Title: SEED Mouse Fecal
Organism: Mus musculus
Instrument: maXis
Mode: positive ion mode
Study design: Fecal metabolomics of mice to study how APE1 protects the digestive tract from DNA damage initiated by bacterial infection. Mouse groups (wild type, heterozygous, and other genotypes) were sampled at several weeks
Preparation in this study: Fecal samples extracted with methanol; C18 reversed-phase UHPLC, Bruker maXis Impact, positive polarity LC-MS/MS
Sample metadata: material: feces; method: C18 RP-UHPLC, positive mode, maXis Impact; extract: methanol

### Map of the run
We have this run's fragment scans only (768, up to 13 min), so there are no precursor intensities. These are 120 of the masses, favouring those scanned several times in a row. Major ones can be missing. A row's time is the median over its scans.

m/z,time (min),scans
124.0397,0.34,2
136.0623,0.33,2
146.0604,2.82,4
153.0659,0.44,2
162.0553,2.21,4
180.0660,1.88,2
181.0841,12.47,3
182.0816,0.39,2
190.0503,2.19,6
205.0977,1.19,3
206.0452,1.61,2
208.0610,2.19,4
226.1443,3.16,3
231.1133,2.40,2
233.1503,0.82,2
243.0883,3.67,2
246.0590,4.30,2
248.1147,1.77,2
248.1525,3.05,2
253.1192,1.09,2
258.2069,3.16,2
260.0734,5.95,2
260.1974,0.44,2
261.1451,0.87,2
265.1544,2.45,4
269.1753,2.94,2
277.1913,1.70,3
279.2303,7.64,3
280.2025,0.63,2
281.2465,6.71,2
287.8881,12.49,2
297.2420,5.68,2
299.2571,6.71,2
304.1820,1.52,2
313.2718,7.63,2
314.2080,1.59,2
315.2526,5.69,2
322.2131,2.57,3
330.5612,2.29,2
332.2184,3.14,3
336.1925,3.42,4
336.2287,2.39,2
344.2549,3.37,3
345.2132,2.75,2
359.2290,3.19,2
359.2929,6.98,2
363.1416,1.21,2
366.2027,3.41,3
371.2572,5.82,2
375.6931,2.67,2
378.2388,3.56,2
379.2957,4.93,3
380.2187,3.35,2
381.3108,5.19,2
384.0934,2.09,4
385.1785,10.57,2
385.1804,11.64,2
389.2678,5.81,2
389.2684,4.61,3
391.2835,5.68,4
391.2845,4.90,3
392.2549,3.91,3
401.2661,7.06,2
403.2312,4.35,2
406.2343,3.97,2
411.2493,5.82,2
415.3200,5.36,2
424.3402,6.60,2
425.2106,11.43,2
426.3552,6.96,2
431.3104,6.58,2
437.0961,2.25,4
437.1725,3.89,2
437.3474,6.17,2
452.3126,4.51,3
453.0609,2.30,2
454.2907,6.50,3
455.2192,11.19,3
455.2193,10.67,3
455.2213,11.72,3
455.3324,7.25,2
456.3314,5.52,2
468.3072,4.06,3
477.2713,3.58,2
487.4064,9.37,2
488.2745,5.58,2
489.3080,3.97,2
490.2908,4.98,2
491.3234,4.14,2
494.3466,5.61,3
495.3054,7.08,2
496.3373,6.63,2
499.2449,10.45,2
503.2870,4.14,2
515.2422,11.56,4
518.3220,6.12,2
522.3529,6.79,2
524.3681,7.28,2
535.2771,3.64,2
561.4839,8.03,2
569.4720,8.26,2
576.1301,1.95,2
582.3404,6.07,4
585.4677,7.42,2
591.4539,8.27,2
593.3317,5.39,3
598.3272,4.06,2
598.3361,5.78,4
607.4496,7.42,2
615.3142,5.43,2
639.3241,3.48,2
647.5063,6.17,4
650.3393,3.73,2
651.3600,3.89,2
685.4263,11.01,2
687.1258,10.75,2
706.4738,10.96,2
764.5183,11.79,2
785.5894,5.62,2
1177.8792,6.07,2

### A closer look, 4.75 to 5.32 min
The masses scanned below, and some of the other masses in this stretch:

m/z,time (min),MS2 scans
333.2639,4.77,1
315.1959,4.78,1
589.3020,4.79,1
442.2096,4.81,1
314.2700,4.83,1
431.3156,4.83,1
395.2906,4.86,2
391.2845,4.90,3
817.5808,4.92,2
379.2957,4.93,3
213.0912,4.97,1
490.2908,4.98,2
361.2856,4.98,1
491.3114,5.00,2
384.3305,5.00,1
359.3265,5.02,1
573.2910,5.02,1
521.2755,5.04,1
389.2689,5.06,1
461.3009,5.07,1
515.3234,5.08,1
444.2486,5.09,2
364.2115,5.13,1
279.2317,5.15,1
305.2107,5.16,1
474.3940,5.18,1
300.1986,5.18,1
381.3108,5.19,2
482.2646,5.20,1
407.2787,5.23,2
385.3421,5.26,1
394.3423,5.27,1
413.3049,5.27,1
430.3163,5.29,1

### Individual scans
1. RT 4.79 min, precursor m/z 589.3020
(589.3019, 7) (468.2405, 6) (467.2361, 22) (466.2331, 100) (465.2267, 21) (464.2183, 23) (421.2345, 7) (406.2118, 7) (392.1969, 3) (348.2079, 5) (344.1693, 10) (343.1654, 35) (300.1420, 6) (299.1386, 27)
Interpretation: C33H41N4O6+; most likely C33H40N4O6 as [M+H]+. No structure assigned.
Candidates for C33H40N4O6 [M+H]+, with the chance of each: CC=C1C(=CC2=NC(=Cc3[nH]c(CC4NC(=O)C(CC)=C4C)c(C)c3CCC(=O)O)C(CCC(=O)O)=C2C)NC(=O)C1C (in silico) (13%); other (87%)
Peaks: 299.1386 C17H19N2O3+; 348.2079 C22H26N3O+; 465.2267 C28H33O6+

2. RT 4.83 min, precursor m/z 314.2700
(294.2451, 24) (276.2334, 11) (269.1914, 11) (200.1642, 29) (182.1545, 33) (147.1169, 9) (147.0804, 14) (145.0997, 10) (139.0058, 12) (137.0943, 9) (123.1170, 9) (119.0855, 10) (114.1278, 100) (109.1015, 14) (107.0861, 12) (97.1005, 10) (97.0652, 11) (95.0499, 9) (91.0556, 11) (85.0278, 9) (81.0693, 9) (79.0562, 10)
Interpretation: Best ion formula, uncertain: C18H36NO3+.
Peaks: 81.0693 C6H9+; 85.0278 C4H5O2+; 91.0556 C7H7+; 95.0499 C6H7O+; 97.0652 C6H9O+; 97.1005 C7H13+; 107.0861 C8H11+; 109.1015 C8H13+; 114.1278 C7H16N+; 119.0855 C9H11+; 123.1170 C9H15+; 137.0943 C9H13O+; 145.0997 C11H13+; 147.0804 C10H11O+; 147.1169 C11H15+; 182.1545 C11H20NO+; 200.1642 C11H22NO2+

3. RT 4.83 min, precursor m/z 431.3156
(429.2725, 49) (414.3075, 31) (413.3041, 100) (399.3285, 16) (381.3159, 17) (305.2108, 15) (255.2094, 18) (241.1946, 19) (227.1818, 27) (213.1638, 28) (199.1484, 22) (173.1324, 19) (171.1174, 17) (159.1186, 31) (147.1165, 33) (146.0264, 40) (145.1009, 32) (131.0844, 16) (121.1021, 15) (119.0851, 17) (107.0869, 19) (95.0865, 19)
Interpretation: C27H43O4+; most likely C27H46O6 as [M+H-2H2O]+. No structure assigned. Likely class: Steroids and steroid derivatives.
Peaks: 95.0865 C7H11+; 107.0869 C8H11+; 119.0851 C9H11+; 121.1021 C9H13+; 131.0844 C10H11+; 145.1009 C11H13+; 147.1165 C11H15+; 159.1186 C12H15+; 171.1174 C13H15+; 173.1324 C13H17+; 199.1484 C15H19+; 213.1638 C16H21+; 227.1818 C17H23+; 241.1946 C18H25+; 255.2094 C19H27+; 305.2108 C19H29O3+; 413.3041 C27H41O3+

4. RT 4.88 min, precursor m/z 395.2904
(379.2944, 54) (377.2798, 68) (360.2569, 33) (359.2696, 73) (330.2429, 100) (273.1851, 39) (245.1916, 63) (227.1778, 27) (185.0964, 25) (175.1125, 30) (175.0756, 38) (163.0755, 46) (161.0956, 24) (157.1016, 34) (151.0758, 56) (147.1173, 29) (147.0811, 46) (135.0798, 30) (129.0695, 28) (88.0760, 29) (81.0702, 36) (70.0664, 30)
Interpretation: C22H39N2O4+; most likely C22H38N2O4 as [M+H]+. No structure assigned. This scan alone may not settle the call.
Peaks: 70.0664 C4H8N+; 81.0702 C6H9+; 88.0760 C4H10NO+; 129.0695 C10H9+; 135.0798 C9H11O+; 147.0811 C10H11O+; 147.1173 C11H15+; 151.0758 C9H11O2+; 157.1016 C12H13+; 161.0956 C11H13O+; 163.0755 C10H11O2+; 175.0756 C11H11O2+; 175.1125 C12H15O+; 185.0964 C13H13O+; 227.1778 C12H23N2O2+; 245.1916 C17H25O+; 330.2429 C21H32NO2+; 359.2696 C22H35N2O2+; 360.2569 C22H34NO3+; 377.2798 C22H37N2O3+

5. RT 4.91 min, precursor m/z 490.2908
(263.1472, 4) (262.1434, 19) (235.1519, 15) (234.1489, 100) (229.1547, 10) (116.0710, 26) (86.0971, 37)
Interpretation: Small ions: 116.0710 C5H10NO2+, 86.0971 C5H12N+. Possible markers: 86.0971 (leucine or isoleucine immonium).

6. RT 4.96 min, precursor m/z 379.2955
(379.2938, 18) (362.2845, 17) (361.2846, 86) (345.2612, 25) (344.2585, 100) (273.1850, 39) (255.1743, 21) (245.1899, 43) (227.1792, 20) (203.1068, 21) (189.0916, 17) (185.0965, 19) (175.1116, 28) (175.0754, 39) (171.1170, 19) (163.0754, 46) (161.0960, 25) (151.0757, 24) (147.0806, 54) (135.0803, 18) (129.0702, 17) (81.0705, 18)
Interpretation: Best ion formula, uncertain: C22H39N2O3+.
Peaks: 81.0705 C6H9+; 129.0702 C10H9+; 135.0803 C9H11O+; 147.0806 C10H11O+; 151.0757 C9H11O2+; 161.0960 C11H13O+; 163.0754 C10H11O2+; 171.1170 C13H15+; 175.0754 C11H11O2+; 175.1116 C12H15O+; 185.0965 C13H13O+; 189.0916 C12H13O2+; 203.1068 C13H15O2+; 245.1899 C17H25O+; 344.2585 C22H34NO2+; 361.2846 C22H37N2O2+; 379.2938 precursor

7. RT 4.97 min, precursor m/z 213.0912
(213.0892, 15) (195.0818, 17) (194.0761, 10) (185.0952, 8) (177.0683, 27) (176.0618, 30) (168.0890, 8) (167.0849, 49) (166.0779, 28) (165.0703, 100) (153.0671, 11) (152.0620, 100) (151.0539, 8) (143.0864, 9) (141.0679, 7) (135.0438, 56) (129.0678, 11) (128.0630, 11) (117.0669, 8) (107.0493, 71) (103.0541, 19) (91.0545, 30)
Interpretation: Composition C14H13O2+; not identified further.
Peaks: 91.0545 C7H7+; 103.0541 C8H7+; 107.0493 C7H7O+; 135.0438 C8H7O2+; 143.0864 C11H11+; 151.0539 C12H7+; 165.0703 C13H9+; 167.0849 C13H11+; 177.0683 C14H9+; 185.0952 C13H13O+; 195.0818 C14H11O+; 213.0892 precursor

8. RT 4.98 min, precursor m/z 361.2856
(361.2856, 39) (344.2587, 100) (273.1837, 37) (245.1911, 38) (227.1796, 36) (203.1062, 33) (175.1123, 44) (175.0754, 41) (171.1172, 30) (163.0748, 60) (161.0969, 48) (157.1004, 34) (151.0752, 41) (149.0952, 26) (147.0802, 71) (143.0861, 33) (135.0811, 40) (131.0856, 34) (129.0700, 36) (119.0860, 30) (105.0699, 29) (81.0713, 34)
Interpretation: Best ion formula, uncertain: C22H37N2O2+.
Peaks: 81.0713 C6H9+; 105.0699 C8H9+; 119.0860 C9H11+; 129.0700 C10H9+; 131.0856 C10H11+; 135.0811 C9H11O+; 143.0861 C11H11+; 147.0802 C10H11O+; 149.0952 C10H13O+; 151.0752 C9H11O2+; 157.1004 C12H13+; 161.0969 C11H13O+; 163.0748 C10H11O2+; 171.1172 C13H15+; 175.0754 C11H11O2+; 175.1123 C12H15O+; 203.1062 C13H15O2+; 227.1796 C17H23+; 245.1911 C17H25O+; 273.1837 C18H25O2+; 344.2587 C22H34NO2+; 361.2856 precursor

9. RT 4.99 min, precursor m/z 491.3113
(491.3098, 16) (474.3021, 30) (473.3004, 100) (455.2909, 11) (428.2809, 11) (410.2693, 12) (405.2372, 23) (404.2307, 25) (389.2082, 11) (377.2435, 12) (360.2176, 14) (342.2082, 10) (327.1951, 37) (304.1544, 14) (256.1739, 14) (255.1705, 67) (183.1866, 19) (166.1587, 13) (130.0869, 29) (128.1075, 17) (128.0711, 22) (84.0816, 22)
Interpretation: Best ion formula, uncertain: C27H43N2O6+. This scan alone may not settle the call.
Peaks: 84.0816 C5H10N+; 128.0711 C6H10NO2+; 128.1075 C7H14NO+; 130.0869 C6H12NO2+; 166.1587 C11H20N+; 183.1866 C11H23N2+; 255.1705 C13H23N2O3+; 304.1544 C17H22NO4+; 342.2082 C21H28NO3+; 360.2176 C21H30NO4+; 389.2082 C21H29N2O5+; 405.2372 C22H33N2O5+; 410.2693 C26H36NO3+; 428.2809 C26H38NO4+; 455.2909 C27H39N2O4+; 473.3004 C27H41N2O5+; 491.3098 precursor

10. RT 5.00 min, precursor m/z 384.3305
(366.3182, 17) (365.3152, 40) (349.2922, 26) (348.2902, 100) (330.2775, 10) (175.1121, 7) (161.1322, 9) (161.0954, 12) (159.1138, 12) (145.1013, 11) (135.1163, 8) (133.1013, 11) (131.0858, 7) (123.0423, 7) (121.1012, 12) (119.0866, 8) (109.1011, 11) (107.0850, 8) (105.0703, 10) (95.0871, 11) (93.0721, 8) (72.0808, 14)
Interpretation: Best ion formula, uncertain: C22H43N2O3+. The selected precursor is its M+1 isotope peak.

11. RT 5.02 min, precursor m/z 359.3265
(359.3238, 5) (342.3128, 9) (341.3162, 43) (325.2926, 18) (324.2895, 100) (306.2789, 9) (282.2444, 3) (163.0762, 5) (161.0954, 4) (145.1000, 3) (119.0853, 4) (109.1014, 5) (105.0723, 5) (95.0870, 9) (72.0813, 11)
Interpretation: C20H43N2O3+; most likely C20H42N2O3 as [M+H]+. No structure assigned.
Candidates for C20H42N2O3 [M+H]+, with the chance of each: NCCCCNC(=O)CCCCCCCCC(O)CCCCCCO (in silico) (9%); NCCCCNC(=O)CCCCCCCC(O)CCCCCCCO (in silico) (7%); other (84%)
Peaks: 72.0813 C4H10N+; 95.0870 C7H11+; 109.1014 C8H13+; 306.2789 C20H36NO+; 324.2895 C20H38NO2+; 341.3162 C20H41N2O2+; 359.3238 precursor

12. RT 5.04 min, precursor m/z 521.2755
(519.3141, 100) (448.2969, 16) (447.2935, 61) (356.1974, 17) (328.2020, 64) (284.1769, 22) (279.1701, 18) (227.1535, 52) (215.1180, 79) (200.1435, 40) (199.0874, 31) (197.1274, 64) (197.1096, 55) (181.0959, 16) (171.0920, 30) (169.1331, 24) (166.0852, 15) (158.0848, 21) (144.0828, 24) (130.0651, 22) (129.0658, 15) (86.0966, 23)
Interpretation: Small ions: 86.0966 C5H12N+. Possible markers: 86.0966 (leucine or isoleucine immonium).

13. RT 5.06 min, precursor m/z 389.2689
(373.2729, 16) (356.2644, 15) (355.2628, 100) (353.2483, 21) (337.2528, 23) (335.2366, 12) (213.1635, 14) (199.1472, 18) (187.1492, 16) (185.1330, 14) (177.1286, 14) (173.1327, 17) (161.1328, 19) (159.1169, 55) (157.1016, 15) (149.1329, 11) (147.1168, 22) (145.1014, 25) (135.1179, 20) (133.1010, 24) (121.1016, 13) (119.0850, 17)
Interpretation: Composition C24H37O4+; not identified further.
Peaks: 119.0850 C9H11+; 121.1016 C9H13+; 133.1010 C10H13+; 135.1179 C10H15+; 145.1014 C11H13+; 147.1168 C11H15+; 149.1329 C11H17+; 157.1016 C12H13+; 159.1169 C12H15+; 161.1328 C12H17+; 173.1327 C13H17+; 177.1286 C12H17O+; 185.1330 C14H17+; 187.1492 C14H19+; 199.1472 C15H19+; 213.1635 C16H21+; 335.2366 C24H31O+; 353.2483 C24H33O2+

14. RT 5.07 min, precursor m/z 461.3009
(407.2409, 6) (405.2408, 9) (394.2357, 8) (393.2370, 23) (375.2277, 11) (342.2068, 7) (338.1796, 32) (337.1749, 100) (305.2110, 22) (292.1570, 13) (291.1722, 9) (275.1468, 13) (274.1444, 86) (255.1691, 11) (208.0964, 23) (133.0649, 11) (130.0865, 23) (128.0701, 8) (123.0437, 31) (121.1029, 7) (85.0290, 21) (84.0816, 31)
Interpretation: C26H41N2O5+; most likely C26H40N2O5 as [M+H]+. No structure assigned.
Peaks: 84.0816 C5H10N+; 85.0290 C4H5O2+; 121.1029 C9H13+; 123.0437 C7H7O2+; 128.0701 C6H10NO2+; 130.0865 C6H12NO2+; 133.0649 C9H9O+; 208.0964 C11H14NO3+; 255.1691 C13H23N2O3+; 274.1444 C16H20NO3+; 291.1722 C16H23N2O3+; 292.1570 C16H22NO4+; 305.2110 C19H29O3+; 337.1749 C17H25N2O5+; 342.2068 C21H28NO3+; 393.2370 C21H33N2O5+; 394.2357 C25H32NO3+; 405.2408 C22H33N2O5+

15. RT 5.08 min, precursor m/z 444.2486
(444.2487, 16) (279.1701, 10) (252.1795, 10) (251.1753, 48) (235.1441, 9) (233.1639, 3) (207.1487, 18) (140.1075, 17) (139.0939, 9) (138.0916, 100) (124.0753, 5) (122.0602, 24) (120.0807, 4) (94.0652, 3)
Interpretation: Ranked ion formulas (unconfirmed): C22H39NO6P+ 0.43; C24H34N3O5+ 0.18.

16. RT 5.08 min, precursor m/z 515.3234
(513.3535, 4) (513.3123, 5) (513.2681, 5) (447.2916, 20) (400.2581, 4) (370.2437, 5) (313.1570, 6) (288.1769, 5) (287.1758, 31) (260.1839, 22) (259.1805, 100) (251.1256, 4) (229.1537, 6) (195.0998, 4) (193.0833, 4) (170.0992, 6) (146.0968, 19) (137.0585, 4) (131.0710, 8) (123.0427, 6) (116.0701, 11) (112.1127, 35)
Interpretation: C28H43N4O5+; most likely C28H42N4O5 as [M+H]+. No structure assigned.
Peaks: 112.1127 C7H14N+; 116.0701 C5H10NO2+; 131.0710 C6H11O3+; 146.0968 C10H12N+; 229.1537 C11H21N2O3+; 251.1256 C14H19O4+; 259.1805 C16H23N2O+; 287.1758 C17H23N2O2+; 313.1570 C18H21N2O3+; 447.2916 C24H39N4O4+

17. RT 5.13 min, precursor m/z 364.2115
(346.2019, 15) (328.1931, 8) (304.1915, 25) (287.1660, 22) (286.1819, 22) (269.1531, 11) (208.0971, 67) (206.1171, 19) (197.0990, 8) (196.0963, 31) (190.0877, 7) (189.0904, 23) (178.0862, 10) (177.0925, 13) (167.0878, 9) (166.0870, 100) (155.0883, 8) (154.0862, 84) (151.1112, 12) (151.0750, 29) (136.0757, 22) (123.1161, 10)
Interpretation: C20H30NO5+; most likely C20H29NO5 as [M+H]+. No structure assigned.
Peaks: 123.1161 C9H15+; 136.0757 C8H10NO+; 151.0750 C9H11O2+; 151.1112 C10H15O+; 154.0862 C8H12NO2+; 166.0870 C9H12NO2+; 177.0925 C11H13O2+; 178.0862 C10H12NO2+; 189.0904 C12H13O2+; 190.0877 C11H12NO2+; 196.0963 C10H14NO3+; 206.1171 C12H16NO2+; 208.0971 C11H14NO3+; 269.1531 C18H21O2+; 286.1819 C18H24NO2+; 287.1660 C18H23O3+; 304.1915 C18H26NO3+; 328.1931 C20H26NO3+; 346.2019 C20H28NO4+

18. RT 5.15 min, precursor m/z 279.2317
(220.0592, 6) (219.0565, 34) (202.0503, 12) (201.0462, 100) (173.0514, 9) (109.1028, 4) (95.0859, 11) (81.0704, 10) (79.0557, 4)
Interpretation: Composition C18H31O2+; not identified further. Much of the strong signal is not assigned to this ion.

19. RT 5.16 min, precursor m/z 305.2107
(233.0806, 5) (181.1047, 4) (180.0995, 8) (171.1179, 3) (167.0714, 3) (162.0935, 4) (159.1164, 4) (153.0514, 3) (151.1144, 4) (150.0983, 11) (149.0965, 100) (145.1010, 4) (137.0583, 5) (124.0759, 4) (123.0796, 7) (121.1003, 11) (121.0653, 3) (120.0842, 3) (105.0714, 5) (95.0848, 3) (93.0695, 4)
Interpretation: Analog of 5'-Carboxy-alpha-chromanol (Cc1c(C)c2c(c(C)c1O)CCC(C)(CCCC(C)C(=O)O)O2); mass difference -15.9949, -O. 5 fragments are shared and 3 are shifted. Formula C19H28O3, [M+H]+. The formula is firmer than the structure.
Peaks: 93.0695 C7H9+; 95.0848 C7H11+; 105.0714 C8H9+; 121.1003 C9H13+; 123.0796 C8H11O+; 149.0965 C10H13O+

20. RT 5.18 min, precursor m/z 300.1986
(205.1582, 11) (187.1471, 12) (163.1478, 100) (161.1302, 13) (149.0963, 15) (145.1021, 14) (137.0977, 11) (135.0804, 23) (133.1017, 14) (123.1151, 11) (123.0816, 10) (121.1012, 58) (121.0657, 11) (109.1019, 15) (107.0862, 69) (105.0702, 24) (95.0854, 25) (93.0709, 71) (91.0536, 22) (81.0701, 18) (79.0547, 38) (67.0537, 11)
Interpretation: Best ion formula, uncertain: C16H30NO2S+.
Peaks: 67.0537 C5H7+; 79.0547 C6H7+; 81.0701 C6H9+; 91.0536 C7H7+; 93.0709 C7H9+; 95.0854 C7H11+; 105.0702 C8H9+; 107.0862 C8H11+; 109.1019 C8H13+; 121.0657 C8H9O+; 121.1012 C9H13+; 123.0816 C8H11O+; 123.1151 C9H15+; 133.1017 C10H13+; 135.0804 C9H11O+; 137.0977 C9H13O+; 145.1021 C11H13+; 149.0963 C10H13O+; 163.1478 C12H19+; 187.1471 C14H19+; 205.1582 C14H21O+

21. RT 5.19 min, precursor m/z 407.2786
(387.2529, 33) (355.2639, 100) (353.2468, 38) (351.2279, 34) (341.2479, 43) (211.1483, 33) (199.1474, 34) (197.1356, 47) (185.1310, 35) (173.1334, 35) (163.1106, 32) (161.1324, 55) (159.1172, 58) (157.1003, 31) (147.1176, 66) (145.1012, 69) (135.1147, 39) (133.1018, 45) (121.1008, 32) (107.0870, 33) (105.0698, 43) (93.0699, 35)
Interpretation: Composition C24H39O5+; not identified further. Likely class: Steroids and steroid derivatives.
Peaks: 93.0699 C7H9+; 105.0698 C8H9+; 107.0870 C8H11+; 121.1008 C9H13+; 133.1018 C10H13+; 145.1012 C11H13+; 147.1176 C11H15+; 157.1003 C12H13+; 159.1172 C12H15+; 161.1324 C12H17+; 163.1106 C11H15O+; 173.1334 C13H17+; 185.1310 C14H17+; 199.1474 C15H19+; 211.1483 C16H19+; 341.2479 C23H33O2+; 353.2468 C24H33O2+

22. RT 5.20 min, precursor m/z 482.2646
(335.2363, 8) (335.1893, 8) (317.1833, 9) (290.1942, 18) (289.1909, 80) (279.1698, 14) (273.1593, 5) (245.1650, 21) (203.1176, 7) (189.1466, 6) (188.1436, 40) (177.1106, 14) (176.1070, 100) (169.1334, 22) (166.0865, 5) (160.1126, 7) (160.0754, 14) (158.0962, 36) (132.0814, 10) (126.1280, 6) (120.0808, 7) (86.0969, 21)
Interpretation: Small ions: 126.1280 C8H16N+, 86.0969 C5H12N+. Possible markers: 86.0969 (leucine or isoleucine immonium).

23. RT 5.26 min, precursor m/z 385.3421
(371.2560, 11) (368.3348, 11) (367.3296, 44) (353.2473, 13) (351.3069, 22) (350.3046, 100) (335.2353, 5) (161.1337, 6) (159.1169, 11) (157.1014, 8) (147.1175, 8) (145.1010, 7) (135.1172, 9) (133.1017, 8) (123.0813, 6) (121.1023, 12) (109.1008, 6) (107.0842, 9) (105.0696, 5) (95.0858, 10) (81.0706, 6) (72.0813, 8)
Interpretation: Best ion formula, uncertain: C22H45N2O3+.
Peaks: 72.0813 C4H10N+; 81.0706 C6H9+; 95.0858 C7H11+; 105.0696 C8H9+; 107.0842 C8H11+; 109.1008 C8H13+; 121.1023 C9H13+; 123.0813 C8H11O+; 133.1017 C10H13+; 135.1172 C10H15+; 145.1010 C11H13+; 147.1175 C11H15+; 157.1014 C12H13+; 159.1169 C12H15+; 161.1337 C12H17+; 350.3046 C22H40NO2+; 367.3296 C22H43N2O2+

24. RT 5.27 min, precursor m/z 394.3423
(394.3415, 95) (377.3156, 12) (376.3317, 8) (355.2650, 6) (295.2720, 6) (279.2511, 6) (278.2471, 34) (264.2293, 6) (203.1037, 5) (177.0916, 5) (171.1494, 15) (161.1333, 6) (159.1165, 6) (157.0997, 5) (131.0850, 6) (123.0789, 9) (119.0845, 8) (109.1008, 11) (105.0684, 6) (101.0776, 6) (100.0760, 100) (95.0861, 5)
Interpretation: C23H44N3O2+; most likely C23H43N3O2 as [M+H]+. No structure assigned.
Candidates for C23H43N3O2 [M+H]+, with the chance of each: CCCCCC=CCC=CCCCC(=O)NCCCCNCCCNC(C)=O (in silico) (14%); other (86%)
Peaks: 95.0861 C7H11+; 100.0760 C5H10NO+; 105.0684 C8H9+; 109.1008 C8H13+; 119.0845 C9H11+; 131.0850 C10H11+; 157.0997 C12H13+; 159.1165 C12H15+; 161.1333 C12H17+; 171.1494 C9H19N2O+; 177.0916 C11H13O2+; 264.2293 C17H30NO+; 278.2471 C18H32NO+; 295.2720 C18H35N2O+; 376.3317 C23H42N3O+; 377.3156 C23H41N2O2+; 394.3415 precursor

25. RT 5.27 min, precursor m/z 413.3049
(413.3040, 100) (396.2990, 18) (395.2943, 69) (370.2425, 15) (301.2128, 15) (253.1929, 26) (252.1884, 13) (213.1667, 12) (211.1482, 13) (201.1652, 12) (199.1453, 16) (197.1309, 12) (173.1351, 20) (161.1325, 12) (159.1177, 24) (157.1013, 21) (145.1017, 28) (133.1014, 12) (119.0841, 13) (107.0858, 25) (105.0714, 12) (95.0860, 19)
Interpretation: Level 3: related to the [M+H-2H2O]+ ion of trihydroxycholestanoic acid, CC(CCCC(C)C1CCC2C3C(O)CC4CC(O)CCC4(C)C3CC(O)C12C)C(=O)O, with -H2 (-2.0157 Da). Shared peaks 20, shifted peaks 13. Ion formula C27H41O3+. Treat the relationship as a lead only.
Peaks: 95.0860 C7H11+; 105.0714 C8H9+; 107.0858 C8H11+; 119.0841 C9H11+; 133.1014 C10H13+; 145.1017 C11H13+; 157.1013 C12H13+; 159.1177 C12H15+; 161.1325 C12H17+; 197.1309 C15H17+; 201.1652 C15H21+; 211.1482 C16H19+; 253.1929 C19H25+; 301.2128 C20H29O2+; 395.2943 C27H39O2+; 413.3040 precursor

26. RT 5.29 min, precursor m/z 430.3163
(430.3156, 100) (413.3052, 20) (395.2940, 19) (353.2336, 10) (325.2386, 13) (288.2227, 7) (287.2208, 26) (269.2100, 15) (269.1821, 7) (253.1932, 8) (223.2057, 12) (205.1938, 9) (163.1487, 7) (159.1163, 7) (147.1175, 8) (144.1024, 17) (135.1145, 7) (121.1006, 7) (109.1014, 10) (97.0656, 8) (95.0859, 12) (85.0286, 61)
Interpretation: acylcarnitine; CAR 16:1;O2; C23H43NO6; [M+H]+.
Peaks: 85.0286 C4H5O2+; 95.0859 C7H11+; 97.0656 C6H9O+; 109.1014 C8H13+; 121.1006 C9H13+; 144.1024 C7H14NO2+; 147.1175 C11H15+; 159.1163 C12H15+; 163.1487 C12H19+; 205.1938 C15H25+; 223.2057 C15H27O+; 269.2100 C16H29O3+; 287.2208 C16H31O4+; 325.2386 C19H33O4+; 353.2336 C20H33O5+; 430.3156 precursor

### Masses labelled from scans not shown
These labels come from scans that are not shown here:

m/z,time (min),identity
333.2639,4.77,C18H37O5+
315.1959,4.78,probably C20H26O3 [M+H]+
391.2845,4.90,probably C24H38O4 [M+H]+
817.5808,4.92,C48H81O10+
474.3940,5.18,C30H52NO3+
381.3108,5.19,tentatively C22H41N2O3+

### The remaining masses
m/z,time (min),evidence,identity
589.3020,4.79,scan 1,probably C33H40N4O6 [M+H]+
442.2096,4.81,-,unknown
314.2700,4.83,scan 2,tentatively C18H36NO3+
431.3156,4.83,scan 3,probably C27H46O6 [M+H-2H2O]+
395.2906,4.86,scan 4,probably C22H38N2O4 [M+H]+
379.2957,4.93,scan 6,tentatively C22H39N2O3+
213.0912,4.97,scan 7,C14H13O2+
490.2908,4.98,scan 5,unknown
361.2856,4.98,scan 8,tentatively C22H37N2O2+
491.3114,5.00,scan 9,tentatively C27H43N2O6+
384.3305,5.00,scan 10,perhaps an isotope peak of C22H43N2O3+
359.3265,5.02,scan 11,probably C20H42N2O3 [M+H]+
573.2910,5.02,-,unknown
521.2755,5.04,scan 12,unknown
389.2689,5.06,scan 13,C24H37O4+
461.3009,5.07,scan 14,probably C26H40N2O5 [M+H]+
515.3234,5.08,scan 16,probably C28H42N4O5 [M+H]+
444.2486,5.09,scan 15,unknown
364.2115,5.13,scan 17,probably C20H29NO5 [M+H]+
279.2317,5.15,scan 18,probably C18H31O2+ (the spectrum may be mixed)
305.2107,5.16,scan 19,probably C19H28O3 [M+H]+
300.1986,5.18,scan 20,tentatively C16H30NO2S+
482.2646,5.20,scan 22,unknown
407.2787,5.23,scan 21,C24H39O5+
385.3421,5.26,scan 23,tentatively C22H45N2O3+
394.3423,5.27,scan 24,probably C23H43N3O2 [M+H]+
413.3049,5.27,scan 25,C27H41O3+
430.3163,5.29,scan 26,"CAR 16:1;O2, C23H43NO6 [M+H]+"